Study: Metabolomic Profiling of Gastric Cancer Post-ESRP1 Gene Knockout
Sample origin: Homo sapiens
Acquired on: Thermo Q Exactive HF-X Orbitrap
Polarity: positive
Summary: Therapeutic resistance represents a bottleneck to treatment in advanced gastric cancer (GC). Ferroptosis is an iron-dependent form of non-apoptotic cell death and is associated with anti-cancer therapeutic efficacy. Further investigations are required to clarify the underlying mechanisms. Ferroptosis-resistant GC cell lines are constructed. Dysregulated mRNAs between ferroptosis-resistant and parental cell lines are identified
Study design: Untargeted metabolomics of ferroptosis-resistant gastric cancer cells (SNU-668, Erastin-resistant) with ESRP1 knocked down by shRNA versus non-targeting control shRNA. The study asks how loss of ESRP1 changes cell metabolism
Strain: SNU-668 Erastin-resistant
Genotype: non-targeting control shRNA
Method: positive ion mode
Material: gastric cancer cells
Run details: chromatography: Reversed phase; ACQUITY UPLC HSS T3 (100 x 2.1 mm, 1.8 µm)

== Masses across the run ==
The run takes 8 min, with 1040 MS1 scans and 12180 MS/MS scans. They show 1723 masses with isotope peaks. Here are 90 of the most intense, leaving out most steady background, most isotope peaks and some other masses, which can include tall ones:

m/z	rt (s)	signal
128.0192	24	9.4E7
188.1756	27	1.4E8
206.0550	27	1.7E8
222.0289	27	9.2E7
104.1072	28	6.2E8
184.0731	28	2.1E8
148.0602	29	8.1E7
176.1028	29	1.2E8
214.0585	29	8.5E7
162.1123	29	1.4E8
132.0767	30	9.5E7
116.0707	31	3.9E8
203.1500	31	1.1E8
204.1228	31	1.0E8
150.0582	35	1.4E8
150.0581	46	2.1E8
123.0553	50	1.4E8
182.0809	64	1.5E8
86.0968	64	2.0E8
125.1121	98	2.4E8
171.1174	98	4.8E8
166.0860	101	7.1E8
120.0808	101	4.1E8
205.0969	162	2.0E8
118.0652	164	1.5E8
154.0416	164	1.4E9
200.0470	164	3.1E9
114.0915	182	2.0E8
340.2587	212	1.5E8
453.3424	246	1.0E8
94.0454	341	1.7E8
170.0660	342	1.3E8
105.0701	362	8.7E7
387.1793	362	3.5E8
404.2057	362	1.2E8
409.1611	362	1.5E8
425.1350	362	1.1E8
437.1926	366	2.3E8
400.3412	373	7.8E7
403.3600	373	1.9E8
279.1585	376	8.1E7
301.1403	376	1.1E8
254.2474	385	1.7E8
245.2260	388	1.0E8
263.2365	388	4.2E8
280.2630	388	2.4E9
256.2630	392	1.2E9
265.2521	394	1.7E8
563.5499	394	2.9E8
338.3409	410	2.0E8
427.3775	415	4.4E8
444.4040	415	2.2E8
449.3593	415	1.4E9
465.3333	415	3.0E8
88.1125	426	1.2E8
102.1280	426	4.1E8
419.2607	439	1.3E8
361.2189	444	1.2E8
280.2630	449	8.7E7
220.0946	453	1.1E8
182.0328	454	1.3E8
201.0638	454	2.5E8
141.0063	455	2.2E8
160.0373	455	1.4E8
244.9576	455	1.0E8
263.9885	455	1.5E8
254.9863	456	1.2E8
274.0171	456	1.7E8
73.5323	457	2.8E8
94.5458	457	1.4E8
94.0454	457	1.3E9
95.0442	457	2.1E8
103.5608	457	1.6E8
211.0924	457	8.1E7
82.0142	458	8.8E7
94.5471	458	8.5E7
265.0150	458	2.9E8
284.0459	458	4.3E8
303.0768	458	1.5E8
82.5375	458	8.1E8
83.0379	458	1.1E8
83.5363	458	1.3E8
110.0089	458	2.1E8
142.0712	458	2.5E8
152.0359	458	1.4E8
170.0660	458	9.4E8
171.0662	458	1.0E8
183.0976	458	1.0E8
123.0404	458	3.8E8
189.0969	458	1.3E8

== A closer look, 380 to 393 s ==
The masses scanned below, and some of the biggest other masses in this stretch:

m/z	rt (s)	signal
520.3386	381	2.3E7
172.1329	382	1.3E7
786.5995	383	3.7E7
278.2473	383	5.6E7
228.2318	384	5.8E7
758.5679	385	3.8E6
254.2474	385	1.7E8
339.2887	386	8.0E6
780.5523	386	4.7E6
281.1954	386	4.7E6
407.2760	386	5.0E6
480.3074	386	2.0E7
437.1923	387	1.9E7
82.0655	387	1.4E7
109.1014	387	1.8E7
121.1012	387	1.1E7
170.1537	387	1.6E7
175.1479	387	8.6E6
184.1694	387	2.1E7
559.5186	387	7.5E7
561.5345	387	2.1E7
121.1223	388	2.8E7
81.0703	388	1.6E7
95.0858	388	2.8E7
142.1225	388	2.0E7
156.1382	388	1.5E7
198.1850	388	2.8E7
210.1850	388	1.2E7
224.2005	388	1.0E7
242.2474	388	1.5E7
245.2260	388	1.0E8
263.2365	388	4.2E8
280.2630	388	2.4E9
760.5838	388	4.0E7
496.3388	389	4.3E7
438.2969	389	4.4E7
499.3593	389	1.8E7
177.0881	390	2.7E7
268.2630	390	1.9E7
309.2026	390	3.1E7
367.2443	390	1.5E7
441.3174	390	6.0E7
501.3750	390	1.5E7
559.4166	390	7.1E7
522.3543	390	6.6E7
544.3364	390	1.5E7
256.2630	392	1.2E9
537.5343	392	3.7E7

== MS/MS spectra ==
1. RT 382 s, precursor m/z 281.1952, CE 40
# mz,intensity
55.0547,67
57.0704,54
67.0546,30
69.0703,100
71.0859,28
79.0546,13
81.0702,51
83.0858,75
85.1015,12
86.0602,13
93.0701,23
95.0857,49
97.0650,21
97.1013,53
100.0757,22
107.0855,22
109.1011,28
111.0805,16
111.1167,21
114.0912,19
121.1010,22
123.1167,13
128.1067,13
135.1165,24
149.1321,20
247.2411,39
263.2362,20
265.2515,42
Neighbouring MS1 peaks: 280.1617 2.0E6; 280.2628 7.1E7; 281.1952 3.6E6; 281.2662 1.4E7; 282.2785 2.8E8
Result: Tentative composition C13H29O6+. Confidence 0.65. The spectrum may be mixed.
Assigned peaks: 55.0547 C4H7+ | 57.0704 C4H9+ | 67.0546 C5H7+ | 69.0703 C5H9+ | 71.0859 C5H11+ | 79.0546 C6H7+ | 81.0702 C6H9+ | 83.0858 C6H11+ | 85.1015 C6H13+ | 93.0701 C7H9+ | 95.0857 C7H11+ | 97.0650 C6H9O+ | 97.1013 C7H13+ | 107.0855 C8H11+ | 109.1011 C8H13+ | 111.0805 C7H11O+ | 111.1167 C8H15+ | 121.1010 C9H13+ | 123.1167 C9H15+ | 135.1165 C10H15+ | 149.1321 C11H17+

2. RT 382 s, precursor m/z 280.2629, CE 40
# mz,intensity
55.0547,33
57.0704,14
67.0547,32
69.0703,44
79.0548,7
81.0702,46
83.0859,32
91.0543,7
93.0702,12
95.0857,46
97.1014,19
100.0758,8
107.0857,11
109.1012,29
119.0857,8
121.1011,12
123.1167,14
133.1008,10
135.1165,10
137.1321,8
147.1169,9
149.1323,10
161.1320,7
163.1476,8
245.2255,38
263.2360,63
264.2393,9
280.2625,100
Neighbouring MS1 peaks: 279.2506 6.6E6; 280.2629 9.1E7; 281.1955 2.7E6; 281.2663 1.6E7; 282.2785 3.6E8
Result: Composition C18H34NO+; not identified further. Confidence 1.00. Likely class: Fatty Acyls.
Assigned peaks: 55.0547 C4H7+ | 57.0704 C4H9+ | 67.0547 C5H7+ | 69.0703 C5H9+ | 79.0548 C6H7+ | 81.0702 C6H9+ | 83.0859 C6H11+ | 91.0543 C7H7+ | 93.0702 C7H9+ | 95.0857 C7H11+ | 97.1014 C7H13+ | 100.0758 C5H10NO+ | 107.0857 C8H11+ | 109.1012 C8H13+ | 119.0857 C9H11+ | 121.1011 C9H13+ | 123.1167 C9H15+ | 133.1008 C10H13+ | 135.1165 C10H15+ | 137.1321 C10H17+ | 147.1169 C11H15+ | 149.1323 C11H17+ | 163.1476 C12H19+ | 280.2625 C18H34NO+ precursor

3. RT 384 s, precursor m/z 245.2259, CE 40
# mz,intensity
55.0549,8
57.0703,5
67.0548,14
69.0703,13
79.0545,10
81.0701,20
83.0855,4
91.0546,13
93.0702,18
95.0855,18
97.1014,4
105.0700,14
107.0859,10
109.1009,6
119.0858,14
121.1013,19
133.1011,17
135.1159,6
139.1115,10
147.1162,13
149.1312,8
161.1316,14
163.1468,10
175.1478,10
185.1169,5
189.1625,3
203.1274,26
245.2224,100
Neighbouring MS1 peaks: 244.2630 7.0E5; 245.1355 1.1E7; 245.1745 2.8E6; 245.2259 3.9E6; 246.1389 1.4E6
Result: Composition C18H29+; not identified further. Confidence 0.99. The spectrum may be mixed.
Assigned peaks: 55.0549 C4H7+ | 57.0703 C4H9+ | 67.0548 C5H7+ | 69.0703 C5H9+ | 79.0545 C6H7+ | 81.0701 C6H9+ | 83.0855 C6H11+ | 91.0546 C7H7+ | 93.0702 C7H9+ | 95.0855 C7H11+ | 97.1014 C7H13+ | 105.0700 C8H9+ | 107.0859 C8H11+ | 109.1009 C8H13+ | 119.0858 C9H11+ | 121.1013 C9H13+ | 133.1011 C10H13+ | 147.1162 C11H15+ | 175.1478 C13H19+

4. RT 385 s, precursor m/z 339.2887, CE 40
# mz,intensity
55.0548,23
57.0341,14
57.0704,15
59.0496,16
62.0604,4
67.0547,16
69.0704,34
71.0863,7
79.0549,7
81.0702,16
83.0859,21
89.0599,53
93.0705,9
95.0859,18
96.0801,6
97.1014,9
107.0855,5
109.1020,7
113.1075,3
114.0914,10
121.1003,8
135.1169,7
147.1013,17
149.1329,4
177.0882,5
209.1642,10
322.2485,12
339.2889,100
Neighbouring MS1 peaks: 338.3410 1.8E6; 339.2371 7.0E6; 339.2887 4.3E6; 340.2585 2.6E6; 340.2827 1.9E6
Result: Composition C21H39O3+; not identified further. Possibly formed in the source. Confidence 1.00.
Assigned peaks: 55.0548 C4H7+ | 57.0341 C3H5O+ | 57.0704 C4H9+ | 59.0496 C3H7O+ | 67.0547 C5H7+ | 69.0704 C5H9+ | 71.0863 C5H11+ | 79.0549 C6H7+ | 81.0702 C6H9+ | 83.0859 C6H11+ | 93.0705 C7H9+ | 95.0859 C7H11+ | 97.1014 C7H13+ | 107.0855 C8H11+ | 109.1020 C8H13+ | 121.1003 C9H13+ | 135.1169 C10H15+ | 147.1013 C7H15O3+ | 149.1329 C11H17+ | 339.2889 C21H39O3+ precursor

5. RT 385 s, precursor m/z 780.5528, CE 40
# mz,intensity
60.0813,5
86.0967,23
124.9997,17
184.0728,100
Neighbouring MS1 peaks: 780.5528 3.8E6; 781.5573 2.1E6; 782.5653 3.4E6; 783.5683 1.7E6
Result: PC 36:5, C44H78NO8P, [M+H]+; phosphatidylcholine by its class-specific fragments.
Assigned peaks: 60.0813 C3H10N+ | 86.0967 C5H12N+ | 124.9997 C2H6O4P+ | 184.0728 C5H15NO4P+

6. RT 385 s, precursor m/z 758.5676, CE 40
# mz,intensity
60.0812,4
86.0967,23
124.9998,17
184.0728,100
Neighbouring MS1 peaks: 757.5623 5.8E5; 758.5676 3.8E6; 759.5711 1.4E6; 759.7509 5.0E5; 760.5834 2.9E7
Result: Lipid: PC 34:2 (C42H80NO8P, [M+H]+).
Assigned peaks: 60.0812 C3H10N+ | 86.0967 C5H12N+ | 124.9998 C2H6O4P+ | 184.0728 C5H15NO4P+

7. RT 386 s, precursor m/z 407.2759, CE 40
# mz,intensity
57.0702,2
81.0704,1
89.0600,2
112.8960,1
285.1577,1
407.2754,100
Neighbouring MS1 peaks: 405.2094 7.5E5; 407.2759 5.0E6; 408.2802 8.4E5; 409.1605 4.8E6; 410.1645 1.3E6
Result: Composition C22H40NaO5+; not identified further. This ion alone may not settle the call. Confidence 0.92.
Assigned peaks: 57.0702 C4H9+ | 81.0704 C6H9+ | 407.2754 C22H40NaO5+ precursor

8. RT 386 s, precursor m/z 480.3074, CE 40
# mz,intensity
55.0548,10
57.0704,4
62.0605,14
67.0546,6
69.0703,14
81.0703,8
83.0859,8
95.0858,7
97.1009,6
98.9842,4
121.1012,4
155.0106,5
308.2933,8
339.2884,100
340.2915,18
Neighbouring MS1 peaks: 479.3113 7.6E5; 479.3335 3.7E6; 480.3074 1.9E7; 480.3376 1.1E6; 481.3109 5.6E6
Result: LPE 18:1, C23H46NO7P, [M+H]+; lysophosphatidylethanolamine by its class-specific fragments. The chain is known only by its carbons and double bonds.
Assigned peaks: 55.0548 C4H7+ | 57.0704 C4H9+ | 62.0605 C2H8NO+ | 67.0546 C5H7+ | 69.0703 C5H9+ | 81.0703 C6H9+ | 83.0859 C6H11+ | 95.0858 C7H11+ | 97.1009 C7H13+ | 98.9842 H4O4P+ | 121.1012 C9H13+ | 155.0106 C3H8O5P+ | 339.2884 C21H39O3+

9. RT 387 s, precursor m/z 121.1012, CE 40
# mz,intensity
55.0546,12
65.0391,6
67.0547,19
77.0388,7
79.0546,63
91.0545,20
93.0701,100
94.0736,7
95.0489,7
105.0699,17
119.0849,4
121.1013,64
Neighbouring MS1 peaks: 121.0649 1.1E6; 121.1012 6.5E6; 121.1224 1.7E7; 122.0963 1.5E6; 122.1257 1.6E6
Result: Composition C9H13+; not identified further. Confidence 1.00.
Assigned peaks: 55.0546 C4H7+ | 65.0391 C5H5+ | 67.0547 C5H7+ | 77.0388 C6H5+ | 79.0546 C6H7+ | 91.0545 C7H7+ | 93.0701 C7H9+ | 105.0699 C8H9+ | 121.1013 C9H13+ precursor

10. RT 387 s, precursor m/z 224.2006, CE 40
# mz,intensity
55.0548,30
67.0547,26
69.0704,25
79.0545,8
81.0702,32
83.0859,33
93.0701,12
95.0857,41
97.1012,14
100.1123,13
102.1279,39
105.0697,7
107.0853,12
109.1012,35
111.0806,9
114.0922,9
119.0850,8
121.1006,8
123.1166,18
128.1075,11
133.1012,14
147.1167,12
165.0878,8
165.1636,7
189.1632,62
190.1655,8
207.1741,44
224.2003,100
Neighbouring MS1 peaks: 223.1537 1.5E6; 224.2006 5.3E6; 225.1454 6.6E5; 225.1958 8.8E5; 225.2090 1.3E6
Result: Composition C14H26NO+; not identified further. Confidence 0.98.
Assigned peaks: 55.0548 C4H7+ | 67.0547 C5H7+ | 69.0704 C5H9+ | 79.0545 C6H7+ | 81.0702 C6H9+ | 83.0859 C6H11+ | 93.0701 C7H9+ | 95.0857 C7H11+ | 97.1012 C7H13+ | 100.1123 C6H14N+ | 102.1279 C6H16N+ | 105.0697 C8H9+ | 107.0853 C8H11+ | 109.1012 C8H13+ | 111.0806 C7H11O+ | 114.0922 C6H12NO+ | 119.0850 C9H11+ | 121.1006 C9H13+ | 123.1166 C9H15+ | 128.1075 C7H14NO+ | 147.1167 C11H15+ | 165.1636 C12H21+ | 189.1632 C14H21+ | 207.1741 C14H23O+ | 224.2003 C14H26NO+ precursor

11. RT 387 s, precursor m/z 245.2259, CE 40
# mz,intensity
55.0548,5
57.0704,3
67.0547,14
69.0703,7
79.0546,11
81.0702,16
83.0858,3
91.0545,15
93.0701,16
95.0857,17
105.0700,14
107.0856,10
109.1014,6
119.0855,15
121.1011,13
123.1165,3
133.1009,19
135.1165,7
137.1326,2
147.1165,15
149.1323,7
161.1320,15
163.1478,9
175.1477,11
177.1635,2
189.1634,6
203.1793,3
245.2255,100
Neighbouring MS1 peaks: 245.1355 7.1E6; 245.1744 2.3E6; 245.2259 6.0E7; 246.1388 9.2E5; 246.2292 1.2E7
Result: Composition C18H29+; not identified further. Confidence 1.00.
Assigned peaks: 55.0548 C4H7+ | 57.0704 C4H9+ | 67.0547 C5H7+ | 69.0703 C5H9+ | 79.0546 C6H7+ | 81.0702 C6H9+ | 83.0858 C6H11+ | 91.0545 C7H7+ | 93.0701 C7H9+ | 95.0857 C7H11+ | 105.0700 C8H9+ | 107.0856 C8H11+ | 109.1014 C8H13+ | 119.0855 C9H11+ | 121.1011 C9H13+ | 123.1165 C9H15+ | 133.1009 C10H13+ | 135.1165 C10H15+ | 137.1326 C10H17+ | 147.1165 C11H15+ | 149.1323 C11H17+ | 161.1320 C12H17+ | 163.1478 C12H19+ | 175.1477 C13H19+ | 177.1635 C13H21+ | 189.1634 C14H21+ | 203.1793 C15H23+ | 245.2255 C18H29+ precursor

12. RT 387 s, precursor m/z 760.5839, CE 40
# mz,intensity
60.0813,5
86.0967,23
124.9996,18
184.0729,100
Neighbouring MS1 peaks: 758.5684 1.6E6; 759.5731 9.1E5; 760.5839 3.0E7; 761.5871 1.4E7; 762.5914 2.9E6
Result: Level 3: PC 34:1 | C42H82NO8P | [M+H]+.
Assigned peaks: 60.0813 C3H10N+ | 86.0967 C5H12N+ | 124.9996 C2H6O4P+ | 184.0729 C5H15NO4P+

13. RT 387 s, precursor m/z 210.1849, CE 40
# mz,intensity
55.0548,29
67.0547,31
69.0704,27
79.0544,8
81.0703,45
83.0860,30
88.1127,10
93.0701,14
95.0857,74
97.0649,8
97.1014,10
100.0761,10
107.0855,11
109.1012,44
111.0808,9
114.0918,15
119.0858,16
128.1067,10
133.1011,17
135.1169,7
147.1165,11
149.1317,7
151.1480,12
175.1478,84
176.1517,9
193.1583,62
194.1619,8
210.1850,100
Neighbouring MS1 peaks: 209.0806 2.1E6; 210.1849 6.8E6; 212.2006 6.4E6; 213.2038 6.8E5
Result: Composition C13H24NO+; not identified further. Confidence 0.96.
Assigned peaks: 55.0548 C4H7+ | 67.0547 C5H7+ | 69.0704 C5H9+ | 79.0544 C6H7+ | 81.0703 C6H9+ | 83.0860 C6H11+ | 88.1127 C5H14N+ | 93.0701 C7H9+ | 95.0857 C7H11+ | 97.0649 C6H9O+ | 97.1014 C7H13+ | 100.0761 C5H10NO+ | 107.0855 C8H11+ | 109.1012 C8H13+ | 111.0808 C7H11O+ | 114.0918 C6H12NO+ | 128.1067 C7H14NO+ | 133.1011 C10H13+ | 135.1169 C10H15+ | 147.1165 C11H15+ | 149.1317 C11H17+ | 151.1480 C11H19+ | 175.1478 C13H19+ | 193.1583 C13H21O+ | 210.1850 C13H24NO+ precursor

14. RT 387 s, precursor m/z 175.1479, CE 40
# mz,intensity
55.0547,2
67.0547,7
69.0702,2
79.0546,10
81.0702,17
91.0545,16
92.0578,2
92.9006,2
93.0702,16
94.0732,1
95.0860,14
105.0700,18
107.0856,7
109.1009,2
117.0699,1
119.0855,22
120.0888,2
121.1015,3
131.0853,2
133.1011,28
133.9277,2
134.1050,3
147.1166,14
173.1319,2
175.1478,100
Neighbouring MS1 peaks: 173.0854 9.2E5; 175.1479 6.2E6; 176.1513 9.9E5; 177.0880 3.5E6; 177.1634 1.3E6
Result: Elutes with scan 11, which has this ion among its fragments, so it may be a piece formed before the scan. Going by this scan only: Composition C13H19+; not identified further. Confidence 1.00.
Assigned peaks: 55.0547 C4H7+ | 67.0547 C5H7+ | 69.0702 C5H9+ | 79.0546 C6H7+ | 81.0702 C6H9+ | 91.0545 C7H7+ | 93.0702 C7H9+ | 95.0860 C7H11+ | 105.0700 C8H9+ | 107.0856 C8H11+ | 109.1009 C8H13+ | 117.0699 C9H9+ | 119.0855 C9H11+ | 121.1015 C9H13+ | 131.0853 C10H11+ | 133.1011 C10H13+ | 147.1166 C11H15+ | 175.1478 C13H19+ precursor

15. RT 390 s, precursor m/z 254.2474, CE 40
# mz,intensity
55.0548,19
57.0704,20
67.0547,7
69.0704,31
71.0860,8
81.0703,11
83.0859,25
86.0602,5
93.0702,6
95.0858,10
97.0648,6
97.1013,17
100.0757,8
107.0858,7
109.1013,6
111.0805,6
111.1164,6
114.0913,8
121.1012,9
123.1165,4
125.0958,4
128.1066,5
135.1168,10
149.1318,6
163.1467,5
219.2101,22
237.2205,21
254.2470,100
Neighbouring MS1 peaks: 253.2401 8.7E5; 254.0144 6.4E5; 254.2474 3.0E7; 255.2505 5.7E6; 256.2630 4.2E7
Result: C16H32NO+; most likely C16H31NO as [M+H]+. No structure assigned. Confidence 0.75. Likely class: Fatty Acyls.
Assigned peaks: 55.0548 C4H7+ | 57.0704 C4H9+ | 67.0547 C5H7+ | 69.0704 C5H9+ | 71.0860 C5H11+ | 81.0703 C6H9+ | 83.0859 C6H11+ | 86.0602 C4H8NO+ | 93.0702 C7H9+ | 95.0858 C7H11+ | 97.0648 C6H9O+ | 97.1013 C7H13+ | 100.0757 C5H10NO+ | 107.0858 C8H11+ | 109.1013 C8H13+ | 111.0805 C7H11O+ | 111.1164 C8H15+ | 114.0913 C6H12NO+ | 121.1012 C9H13+ | 123.1165 C9H15+ | 125.0958 C8H13O+ | 128.1066 C7H14NO+ | 135.1168 C10H15+ | 219.2101 C16H27+ | 254.2470 C16H32NO+ precursor

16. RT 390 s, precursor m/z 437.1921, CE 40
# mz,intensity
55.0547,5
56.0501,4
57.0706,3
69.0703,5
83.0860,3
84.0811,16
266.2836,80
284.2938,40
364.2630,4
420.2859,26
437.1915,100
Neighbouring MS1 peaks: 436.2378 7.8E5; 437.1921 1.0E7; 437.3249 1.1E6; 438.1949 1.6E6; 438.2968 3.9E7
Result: By mass alone: 84.0811 C5H10N+, 69.0703 C5H9+, 55.0547 C4H7+. Commonly read as 84.0811 (lysine or pipecolate immonium), though other structures fit.

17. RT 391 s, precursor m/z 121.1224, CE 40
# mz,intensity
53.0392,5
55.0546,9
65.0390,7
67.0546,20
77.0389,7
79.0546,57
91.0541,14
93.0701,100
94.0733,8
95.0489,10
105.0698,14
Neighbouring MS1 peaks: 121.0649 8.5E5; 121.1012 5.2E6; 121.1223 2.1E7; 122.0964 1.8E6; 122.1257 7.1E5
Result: Not annotated.

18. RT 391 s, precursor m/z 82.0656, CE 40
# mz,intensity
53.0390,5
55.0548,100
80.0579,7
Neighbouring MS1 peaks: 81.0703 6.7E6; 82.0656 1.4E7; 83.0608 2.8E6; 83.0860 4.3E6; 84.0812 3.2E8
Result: Tentative composition C5H8N+. Confidence 0.64.
Assigned peaks: 53.0390 C4H5+ | 55.0548 C4H7+

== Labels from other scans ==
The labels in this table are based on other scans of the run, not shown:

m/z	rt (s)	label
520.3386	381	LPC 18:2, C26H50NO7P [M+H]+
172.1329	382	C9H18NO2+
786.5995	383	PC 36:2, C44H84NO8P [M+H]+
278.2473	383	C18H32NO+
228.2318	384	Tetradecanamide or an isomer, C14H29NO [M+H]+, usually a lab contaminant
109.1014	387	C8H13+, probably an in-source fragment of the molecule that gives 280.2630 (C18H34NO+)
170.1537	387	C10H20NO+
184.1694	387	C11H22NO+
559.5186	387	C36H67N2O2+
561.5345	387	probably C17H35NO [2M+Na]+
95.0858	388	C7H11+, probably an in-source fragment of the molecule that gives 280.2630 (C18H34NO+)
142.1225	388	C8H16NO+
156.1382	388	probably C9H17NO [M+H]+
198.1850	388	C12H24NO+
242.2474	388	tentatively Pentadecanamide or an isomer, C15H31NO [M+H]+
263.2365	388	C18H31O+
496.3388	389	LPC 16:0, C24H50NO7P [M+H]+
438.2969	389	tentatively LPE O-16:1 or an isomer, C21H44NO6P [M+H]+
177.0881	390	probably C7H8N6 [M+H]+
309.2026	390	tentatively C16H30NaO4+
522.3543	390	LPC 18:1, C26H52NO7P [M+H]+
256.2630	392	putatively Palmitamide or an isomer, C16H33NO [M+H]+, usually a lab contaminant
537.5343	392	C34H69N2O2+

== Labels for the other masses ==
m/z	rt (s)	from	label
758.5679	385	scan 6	PC 34:2, C42H80NO8P [M+H]+
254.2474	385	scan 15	probably C16H31NO [M+H]+
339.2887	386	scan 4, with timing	C21H39O3+, probably an in-source fragment of the molecule that gives 480.3074 (LPE 18:1)
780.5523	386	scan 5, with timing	PC 36:5, C44H78NO8P [M+H]+, though it may just be [M+Na]+ of the molecule that gives 758.5679 (PC 34:2)
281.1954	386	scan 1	tentatively C13H29O6+ (the spectrum may be mixed)
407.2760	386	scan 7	probably C22H40NaO5+
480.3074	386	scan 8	LPE 18:1, C23H46NO7P [M+H]+
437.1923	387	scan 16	unassigned
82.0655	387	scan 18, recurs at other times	tentatively C5H8N+ (perhaps background, or a peak's tail)
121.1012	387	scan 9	C9H13+
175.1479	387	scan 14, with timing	C13H19+, probably an in-source fragment of the molecule that gives 210.1850 (C13H24NO+)
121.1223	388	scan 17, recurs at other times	unassigned (perhaps background, or a peak's tail)
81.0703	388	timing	probably an in-source fragment of the molecule that gives 280.2630 (C18H34NO+)
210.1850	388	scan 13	C13H24NO+
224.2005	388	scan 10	C14H26NO+
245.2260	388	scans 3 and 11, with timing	probably [M+H-H2O]+ of the molecule that gives 263.2365 (C18H30O)
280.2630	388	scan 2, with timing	probably [M+NH4]+ of the molecule that gives 263.2365 (C18H30O)
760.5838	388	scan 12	PC 34:1, C42H82NO8P [M+H]+
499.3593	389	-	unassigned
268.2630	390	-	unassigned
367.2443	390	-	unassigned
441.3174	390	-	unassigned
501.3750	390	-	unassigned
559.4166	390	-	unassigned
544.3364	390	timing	probably [M+Na]+ of the molecule that gives 522.3543 (LPC 18:1)

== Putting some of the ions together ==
- At 386 s, 2 masses probably come from one molecule, LPE 18:1 (C23H46NO7P): 480.3074 [M+H]+ and 339.2887 fragment.
- At 388 s, 3 masses probably come from one molecule, C18H30O: 263.2365 [M+H]+, 280.2630 [M+NH4]+ and 245.2260 [M+H-H2O]+.
- At 390 s, 2 masses probably come from one molecule, LPC 18:1 (C26H52NO7P): 522.3543 [M+H]+ and 544.3364 [M+Na]+.